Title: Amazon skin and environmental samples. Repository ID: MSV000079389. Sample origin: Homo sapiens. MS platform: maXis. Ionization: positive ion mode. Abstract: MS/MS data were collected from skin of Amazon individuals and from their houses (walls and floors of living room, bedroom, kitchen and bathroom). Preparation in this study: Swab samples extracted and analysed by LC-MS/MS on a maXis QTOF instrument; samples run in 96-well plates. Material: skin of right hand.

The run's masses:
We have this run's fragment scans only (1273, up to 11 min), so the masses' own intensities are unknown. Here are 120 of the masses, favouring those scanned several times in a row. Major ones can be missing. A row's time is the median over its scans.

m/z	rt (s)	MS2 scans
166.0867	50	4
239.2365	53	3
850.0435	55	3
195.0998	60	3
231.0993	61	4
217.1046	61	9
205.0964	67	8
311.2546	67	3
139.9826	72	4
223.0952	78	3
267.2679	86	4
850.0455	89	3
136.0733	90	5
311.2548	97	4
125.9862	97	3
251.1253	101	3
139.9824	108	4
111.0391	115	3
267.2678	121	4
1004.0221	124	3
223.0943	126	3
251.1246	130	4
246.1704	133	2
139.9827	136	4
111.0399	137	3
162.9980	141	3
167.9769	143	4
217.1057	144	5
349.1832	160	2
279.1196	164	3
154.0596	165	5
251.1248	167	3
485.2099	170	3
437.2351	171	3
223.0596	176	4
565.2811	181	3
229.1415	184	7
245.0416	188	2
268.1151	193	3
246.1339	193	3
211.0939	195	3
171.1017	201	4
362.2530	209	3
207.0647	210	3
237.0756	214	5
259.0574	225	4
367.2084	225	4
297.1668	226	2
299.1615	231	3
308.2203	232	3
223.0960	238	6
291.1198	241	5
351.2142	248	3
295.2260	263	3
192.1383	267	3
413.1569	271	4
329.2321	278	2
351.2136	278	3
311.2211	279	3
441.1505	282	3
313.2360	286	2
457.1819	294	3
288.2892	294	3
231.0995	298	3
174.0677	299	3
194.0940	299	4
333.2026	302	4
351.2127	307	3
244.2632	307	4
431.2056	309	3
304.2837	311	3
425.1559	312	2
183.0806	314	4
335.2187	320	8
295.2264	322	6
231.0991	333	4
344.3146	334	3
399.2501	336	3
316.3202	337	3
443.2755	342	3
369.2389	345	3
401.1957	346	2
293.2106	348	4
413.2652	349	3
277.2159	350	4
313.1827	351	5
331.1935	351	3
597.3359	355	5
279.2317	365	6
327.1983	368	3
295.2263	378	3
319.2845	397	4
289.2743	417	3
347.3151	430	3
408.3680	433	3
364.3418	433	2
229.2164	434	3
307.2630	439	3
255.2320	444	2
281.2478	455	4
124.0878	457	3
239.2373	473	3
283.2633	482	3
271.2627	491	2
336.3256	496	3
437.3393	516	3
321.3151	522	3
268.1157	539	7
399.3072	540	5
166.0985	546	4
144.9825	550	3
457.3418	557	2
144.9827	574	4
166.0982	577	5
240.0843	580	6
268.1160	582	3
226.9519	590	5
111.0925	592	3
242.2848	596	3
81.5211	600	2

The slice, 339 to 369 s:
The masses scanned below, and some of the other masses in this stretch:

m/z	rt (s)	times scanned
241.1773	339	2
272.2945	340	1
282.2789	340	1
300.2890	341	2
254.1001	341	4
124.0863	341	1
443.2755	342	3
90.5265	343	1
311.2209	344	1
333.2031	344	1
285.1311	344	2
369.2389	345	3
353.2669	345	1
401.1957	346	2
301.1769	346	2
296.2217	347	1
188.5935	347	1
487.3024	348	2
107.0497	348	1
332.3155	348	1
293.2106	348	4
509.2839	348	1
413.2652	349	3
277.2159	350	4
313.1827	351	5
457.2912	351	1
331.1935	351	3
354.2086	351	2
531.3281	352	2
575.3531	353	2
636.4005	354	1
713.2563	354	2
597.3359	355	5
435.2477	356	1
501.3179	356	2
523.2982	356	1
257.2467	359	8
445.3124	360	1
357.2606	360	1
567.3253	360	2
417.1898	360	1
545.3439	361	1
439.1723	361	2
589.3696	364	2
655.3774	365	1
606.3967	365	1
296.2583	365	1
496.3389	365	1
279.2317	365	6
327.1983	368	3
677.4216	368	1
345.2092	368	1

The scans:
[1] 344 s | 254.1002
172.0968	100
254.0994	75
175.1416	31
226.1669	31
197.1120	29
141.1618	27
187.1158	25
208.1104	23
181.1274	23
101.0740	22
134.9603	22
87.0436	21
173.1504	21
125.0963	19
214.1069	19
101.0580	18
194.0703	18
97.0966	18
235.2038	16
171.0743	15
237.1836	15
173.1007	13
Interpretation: Ion formula probably C10H17NNaO5+.

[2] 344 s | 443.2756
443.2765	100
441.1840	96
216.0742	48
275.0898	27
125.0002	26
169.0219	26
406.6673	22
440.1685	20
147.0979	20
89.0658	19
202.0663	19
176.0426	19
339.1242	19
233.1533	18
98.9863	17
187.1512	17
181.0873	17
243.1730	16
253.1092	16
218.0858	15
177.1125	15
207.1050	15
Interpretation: Ion formula probably C20H44O8P+. A better scan would help confirm this. Some main peaks are unassigned, so the spectrum may be mixed.

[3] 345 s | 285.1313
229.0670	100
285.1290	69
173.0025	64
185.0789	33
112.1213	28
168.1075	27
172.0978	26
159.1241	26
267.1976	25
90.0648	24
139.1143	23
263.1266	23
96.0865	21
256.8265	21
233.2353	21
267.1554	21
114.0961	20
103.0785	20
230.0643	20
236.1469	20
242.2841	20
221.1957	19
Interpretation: Ion formula probably C12H22NaO6+. Some main peaks are unassigned, so the spectrum may be mixed.

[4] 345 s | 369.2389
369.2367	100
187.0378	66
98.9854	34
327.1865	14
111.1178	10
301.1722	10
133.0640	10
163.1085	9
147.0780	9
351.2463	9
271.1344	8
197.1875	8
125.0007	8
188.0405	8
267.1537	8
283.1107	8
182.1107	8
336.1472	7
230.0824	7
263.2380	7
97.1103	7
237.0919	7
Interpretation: By mass alone: 111.1178 C8H15+.

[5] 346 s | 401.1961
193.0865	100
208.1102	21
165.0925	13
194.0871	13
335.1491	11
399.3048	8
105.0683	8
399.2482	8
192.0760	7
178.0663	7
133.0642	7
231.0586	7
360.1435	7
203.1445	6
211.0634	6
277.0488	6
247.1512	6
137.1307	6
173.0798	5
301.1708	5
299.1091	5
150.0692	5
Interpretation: Composition C23H29O6+; not identified further. Confidence 0.99.
Peak assignments: m/z 335.1491 C18H23O6+ loss of C5H6 | m/z 208.1102 C12H16O3+• | m/z 193.0865 C11H13O3+ | m/z 173.0798 C8H13O4+ | m/z 133.0642 C9H9O+

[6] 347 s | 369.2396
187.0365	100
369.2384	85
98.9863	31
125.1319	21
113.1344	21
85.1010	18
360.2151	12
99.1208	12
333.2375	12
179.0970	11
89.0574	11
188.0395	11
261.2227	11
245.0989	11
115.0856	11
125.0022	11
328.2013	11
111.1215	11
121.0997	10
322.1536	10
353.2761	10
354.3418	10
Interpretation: By mass alone: 125.1319 C9H17+, 115.0856 C5H11N2O+, 85.1010 C6H13+.

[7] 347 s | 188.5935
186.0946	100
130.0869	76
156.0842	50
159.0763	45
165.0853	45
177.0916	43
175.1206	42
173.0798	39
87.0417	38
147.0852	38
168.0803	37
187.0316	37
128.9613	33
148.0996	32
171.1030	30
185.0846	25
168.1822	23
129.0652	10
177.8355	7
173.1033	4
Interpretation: No confident match or formula.

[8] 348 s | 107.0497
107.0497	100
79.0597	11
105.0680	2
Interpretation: Ion formula probably C7H7O+. Possibly formed in the source.

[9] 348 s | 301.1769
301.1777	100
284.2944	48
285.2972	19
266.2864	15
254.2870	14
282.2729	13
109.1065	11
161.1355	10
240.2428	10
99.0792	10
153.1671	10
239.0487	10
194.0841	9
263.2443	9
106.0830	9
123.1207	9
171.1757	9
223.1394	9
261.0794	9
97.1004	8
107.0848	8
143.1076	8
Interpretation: Ion formula probably C17H26NaO3+. This ion alone may not settle the call.

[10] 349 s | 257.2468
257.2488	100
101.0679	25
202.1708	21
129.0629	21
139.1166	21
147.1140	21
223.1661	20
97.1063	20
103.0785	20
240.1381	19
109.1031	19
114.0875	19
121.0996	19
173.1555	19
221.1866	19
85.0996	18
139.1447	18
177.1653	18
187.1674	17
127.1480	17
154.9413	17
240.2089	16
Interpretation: Ion formula probably C16H33O2+. A better scan would help confirm this. Some main peaks are unassigned, so the spectrum may be mixed.

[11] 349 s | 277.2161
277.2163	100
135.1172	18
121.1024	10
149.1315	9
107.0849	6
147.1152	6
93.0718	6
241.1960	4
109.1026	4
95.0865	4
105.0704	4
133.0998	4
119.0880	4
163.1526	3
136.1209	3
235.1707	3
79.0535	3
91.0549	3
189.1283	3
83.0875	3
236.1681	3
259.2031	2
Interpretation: Composition C18H29O2+; not identified further. Confidence 1.00.
Peak assignments: m/z 277.2163 precursor | m/z 241.1960 C18H25+ loss of 2 H2O | m/z 235.1707 C15H23O2+ loss of C3H6 | m/z 189.1283 C13H17O+ loss of C5H12O | m/z 149.1315 C11H17+ | m/z 135.1172 C10H15+ | m/z 107.0849 C8H11+ | m/z 105.0704 C8H9+ | m/z 95.0865 C7H11+ | m/z 91.0549 C7H7+ | m/z 79.0535 C6H7+

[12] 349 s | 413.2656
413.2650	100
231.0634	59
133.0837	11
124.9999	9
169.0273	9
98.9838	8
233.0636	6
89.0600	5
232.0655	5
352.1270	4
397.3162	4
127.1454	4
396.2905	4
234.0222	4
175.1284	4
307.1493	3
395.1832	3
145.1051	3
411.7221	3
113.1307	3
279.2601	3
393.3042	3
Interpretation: Ion formula probably C19H42O7P+. A better scan would help confirm this. Confidence 0.64.
Candidates for C19H41O7P [M+H]+, with the chance of each: 2-[2-(2-tridecoxyethoxy)ethoxy]ethyl dihydrogen phosphate, CCCCCCCCCCCCCOCCOCCOCCOP(=O)(O)O 20% | CC(C)CCCCCCCCCCOCCOCCOCCOP(=O)(O)O 12% | something else 68%
Peak assignments: m/z 413.2650 precursor | m/z 231.0634 C6H16O7P+ | m/z 124.9999 C2H6O4P+ | m/z 98.9838 H4O4P+ | m/z 89.0600 C4H9O2+

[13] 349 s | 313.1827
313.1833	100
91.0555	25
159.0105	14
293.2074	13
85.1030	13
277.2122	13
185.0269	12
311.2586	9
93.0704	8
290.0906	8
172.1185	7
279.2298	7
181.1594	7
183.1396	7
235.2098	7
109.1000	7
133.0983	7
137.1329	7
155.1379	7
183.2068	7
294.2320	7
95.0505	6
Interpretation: By mass alone: 137.1329 C10H17+, 93.0704 C7H9+.

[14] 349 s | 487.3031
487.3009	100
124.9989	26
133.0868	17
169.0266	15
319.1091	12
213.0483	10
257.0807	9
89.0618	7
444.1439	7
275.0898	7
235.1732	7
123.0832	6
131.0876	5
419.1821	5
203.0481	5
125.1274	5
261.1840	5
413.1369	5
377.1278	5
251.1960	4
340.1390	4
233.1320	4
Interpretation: Ion formula probably C22H48O9P+.

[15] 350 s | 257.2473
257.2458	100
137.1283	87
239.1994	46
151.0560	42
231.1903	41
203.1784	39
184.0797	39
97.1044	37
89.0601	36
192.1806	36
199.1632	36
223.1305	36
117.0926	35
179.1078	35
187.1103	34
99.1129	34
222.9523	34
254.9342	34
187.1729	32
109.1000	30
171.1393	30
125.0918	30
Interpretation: Ion formula probably C16H33O2+. Some main peaks are unassigned, so the spectrum may be mixed.

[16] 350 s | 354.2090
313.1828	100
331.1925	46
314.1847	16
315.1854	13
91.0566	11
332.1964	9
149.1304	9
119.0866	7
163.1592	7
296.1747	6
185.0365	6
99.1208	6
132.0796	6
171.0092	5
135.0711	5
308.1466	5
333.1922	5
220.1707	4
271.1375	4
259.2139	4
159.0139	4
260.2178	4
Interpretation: Ion formula probably C22H28NO3+. A better scan would help confirm this.

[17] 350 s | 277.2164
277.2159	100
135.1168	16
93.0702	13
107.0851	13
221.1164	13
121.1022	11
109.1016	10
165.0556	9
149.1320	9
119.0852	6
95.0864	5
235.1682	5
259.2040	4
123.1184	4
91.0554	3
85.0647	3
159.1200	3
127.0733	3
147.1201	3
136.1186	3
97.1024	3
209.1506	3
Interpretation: Composition C18H29O2+; not identified further. Confidence 1.00.
Peak assignments: m/z 277.2159 precursor | m/z 259.2040 C18H27O+ loss of H2O | m/z 235.1682 C15H23O2+ loss of C3H6 | m/z 149.1320 C11H17+ | m/z 135.1168 C10H15+ | m/z 121.1022 C9H13+ | m/z 119.0852 C9H11+ | m/z 109.1016 C8H13+ | m/z 107.0851 C8H11+ | m/z 95.0864 C7H11+ | m/z 93.0702 C7H9+ | m/z 85.0647 C5H9O+

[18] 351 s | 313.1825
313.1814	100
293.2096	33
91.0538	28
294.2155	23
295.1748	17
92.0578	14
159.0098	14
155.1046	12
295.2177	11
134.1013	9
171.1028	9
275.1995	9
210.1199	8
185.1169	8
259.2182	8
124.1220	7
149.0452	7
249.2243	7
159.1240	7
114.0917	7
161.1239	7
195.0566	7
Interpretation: By mass alone: 91.0538 C7H7+. Commonly read as 91.0538 (benzyl or tropylium), though other structures fit.

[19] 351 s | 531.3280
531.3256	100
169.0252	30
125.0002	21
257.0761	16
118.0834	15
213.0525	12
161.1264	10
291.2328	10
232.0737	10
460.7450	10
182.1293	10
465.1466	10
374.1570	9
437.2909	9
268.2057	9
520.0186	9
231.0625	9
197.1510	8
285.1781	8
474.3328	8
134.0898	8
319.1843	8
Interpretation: Unassigned.

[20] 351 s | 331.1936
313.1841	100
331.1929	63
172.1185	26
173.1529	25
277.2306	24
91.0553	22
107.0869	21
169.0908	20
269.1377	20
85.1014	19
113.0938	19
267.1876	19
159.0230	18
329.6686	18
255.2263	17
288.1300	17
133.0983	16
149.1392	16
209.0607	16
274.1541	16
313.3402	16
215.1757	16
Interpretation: Precursor loses H2O to 313.1841. By mass alone: 172.1185 C6H14N5O+, 149.1392 C5H17N4O+, 85.1014 C6H13+.

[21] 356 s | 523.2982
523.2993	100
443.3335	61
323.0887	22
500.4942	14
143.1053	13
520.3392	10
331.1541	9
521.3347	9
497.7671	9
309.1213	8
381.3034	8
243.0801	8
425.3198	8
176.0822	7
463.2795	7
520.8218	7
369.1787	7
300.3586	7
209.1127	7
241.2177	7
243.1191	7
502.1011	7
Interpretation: Precursor loses HPO3 to 443.3335, H3PO4 to 425.3198.

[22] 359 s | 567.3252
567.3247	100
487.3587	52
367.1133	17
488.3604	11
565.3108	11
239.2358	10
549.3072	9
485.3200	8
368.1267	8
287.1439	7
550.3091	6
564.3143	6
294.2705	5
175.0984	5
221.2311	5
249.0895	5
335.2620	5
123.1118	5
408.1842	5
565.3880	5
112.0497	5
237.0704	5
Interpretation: Precursor loses HPO3 to 487.3587. By mass alone: 112.0497 C4H6N3O+.

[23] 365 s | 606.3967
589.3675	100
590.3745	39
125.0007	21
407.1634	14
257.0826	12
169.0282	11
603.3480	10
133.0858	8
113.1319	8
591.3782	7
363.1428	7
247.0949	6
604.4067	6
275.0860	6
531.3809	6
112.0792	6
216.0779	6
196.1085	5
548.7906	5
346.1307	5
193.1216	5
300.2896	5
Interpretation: Precursor loses NH3 to 589.3675. By mass alone: 113.1319 C8H17+.

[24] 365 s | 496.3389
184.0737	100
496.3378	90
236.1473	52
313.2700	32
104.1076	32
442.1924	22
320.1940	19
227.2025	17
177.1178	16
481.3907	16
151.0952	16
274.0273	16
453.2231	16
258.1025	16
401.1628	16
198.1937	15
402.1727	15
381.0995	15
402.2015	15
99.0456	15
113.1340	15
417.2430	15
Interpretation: LPC 16:0, C24H50NO7P, [M+H]+; lysophosphatidylcholine by its class-specific fragments.
Peak assignments: m/z 496.3378 precursor | m/z 184.0737 C5H15NO4P+ | m/z 104.1076 C5H14NO+

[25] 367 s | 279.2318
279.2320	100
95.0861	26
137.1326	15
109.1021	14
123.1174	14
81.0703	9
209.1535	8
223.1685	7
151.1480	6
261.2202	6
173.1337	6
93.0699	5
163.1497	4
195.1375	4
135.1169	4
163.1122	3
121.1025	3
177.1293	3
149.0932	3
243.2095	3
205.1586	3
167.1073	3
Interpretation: Composition C18H31O2+; not identified further. Confidence 1.00. Likely class: Fatty Acyls.
Peak assignments: m/z 279.2320 precursor | m/z 261.2202 C18H29O+ loss of H2O | m/z 243.2095 C18H27+ loss of 2 H2O | m/z 223.1685 C14H23O2+ loss of C4H8 | m/z 209.1535 C13H21O2+ loss of C5H10 | m/z 205.1586 C14H21O+ loss of C4H10O | m/z 195.1375 C12H19O2+ loss of C6H12 | m/z 167.1073 C10H15O2+ | m/z 163.1122 C11H15O+ | m/z 151.1480 C11H19+ | m/z 137.1326 C10H17+ | m/z 135.1169 C10H15+ | m/z 123.1174 C9H15+ | m/z 109.1021 C8H13+ | m/z 95.0861 C7H11+ | m/z 93.0699 C7H9+ | m/z 81.0703 C6H9+

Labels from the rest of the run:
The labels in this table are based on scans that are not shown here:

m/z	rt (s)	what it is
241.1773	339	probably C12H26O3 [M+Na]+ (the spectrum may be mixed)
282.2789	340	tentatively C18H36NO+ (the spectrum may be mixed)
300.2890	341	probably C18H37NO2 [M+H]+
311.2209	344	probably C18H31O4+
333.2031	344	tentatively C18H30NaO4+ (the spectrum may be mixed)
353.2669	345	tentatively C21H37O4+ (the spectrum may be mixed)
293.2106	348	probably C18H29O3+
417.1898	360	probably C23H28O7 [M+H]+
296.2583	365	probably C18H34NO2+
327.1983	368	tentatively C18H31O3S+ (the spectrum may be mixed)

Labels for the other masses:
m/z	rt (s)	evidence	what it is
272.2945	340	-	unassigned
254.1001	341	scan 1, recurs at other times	tentatively C10H17NNaO5+ (perhaps background, or a peak's tail)
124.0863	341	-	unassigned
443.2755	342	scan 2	tentatively C20H44O8P+ (the spectrum may be mixed), in a PEG-type series, so probably a contaminant
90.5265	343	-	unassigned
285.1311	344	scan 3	tentatively C12H22NaO6+ (the spectrum may be mixed)
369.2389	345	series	probably a PEG-type polymer or detergent, one of a series with steps of C2H4O
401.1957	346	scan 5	C23H29O6+
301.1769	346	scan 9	tentatively C17H26NaO3+
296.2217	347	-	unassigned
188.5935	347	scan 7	unassigned
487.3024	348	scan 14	tentatively C22H48O9P+, in a PEG-type series, so probably a contaminant
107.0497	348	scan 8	tentatively C7H7O+
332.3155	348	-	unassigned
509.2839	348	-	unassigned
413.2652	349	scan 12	tentatively C19H42O7P+, in a PEG-type series, so probably a contaminant
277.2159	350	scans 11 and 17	C18H29O2+
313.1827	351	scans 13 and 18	unassigned
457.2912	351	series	probably a PEG-type polymer or detergent, one of a series with steps of C2H4O
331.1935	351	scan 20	unassigned
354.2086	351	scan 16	tentatively C22H28NO3+
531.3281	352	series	probably a PEG-type polymer or detergent, one of a series with steps of C2H4O
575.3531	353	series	probably a PEG-type polymer or detergent, one of a series with steps of C2H4O
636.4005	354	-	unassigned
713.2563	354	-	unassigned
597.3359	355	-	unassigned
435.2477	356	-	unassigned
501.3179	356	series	probably a PEG-type polymer or detergent, one of a series with steps of C2H4O
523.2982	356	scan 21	unassigned
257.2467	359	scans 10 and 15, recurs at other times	tentatively C16H33O2+ (the spectrum may be mixed) (perhaps background, or a peak's tail)
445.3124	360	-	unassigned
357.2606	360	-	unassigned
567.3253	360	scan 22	unassigned
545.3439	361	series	probably a PEG-type polymer or detergent, one of a series with steps of C2H4O
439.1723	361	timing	probably [M+Na]+ of the molecule that gives 417.1898 (C23H28O7)
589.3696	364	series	probably a PEG-type polymer or detergent, one of a series with steps of C2H4O
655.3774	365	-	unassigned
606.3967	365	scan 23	unassigned
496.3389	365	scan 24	LPC 16:0, C24H50NO7P [M+H]+
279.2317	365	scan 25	C18H31O2+
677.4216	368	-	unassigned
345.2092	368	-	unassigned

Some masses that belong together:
- At 360 s, 2 masses probably come from one molecule, C23H28O7: 417.1898 [M+H]+ and 439.1723 [M+Na]+.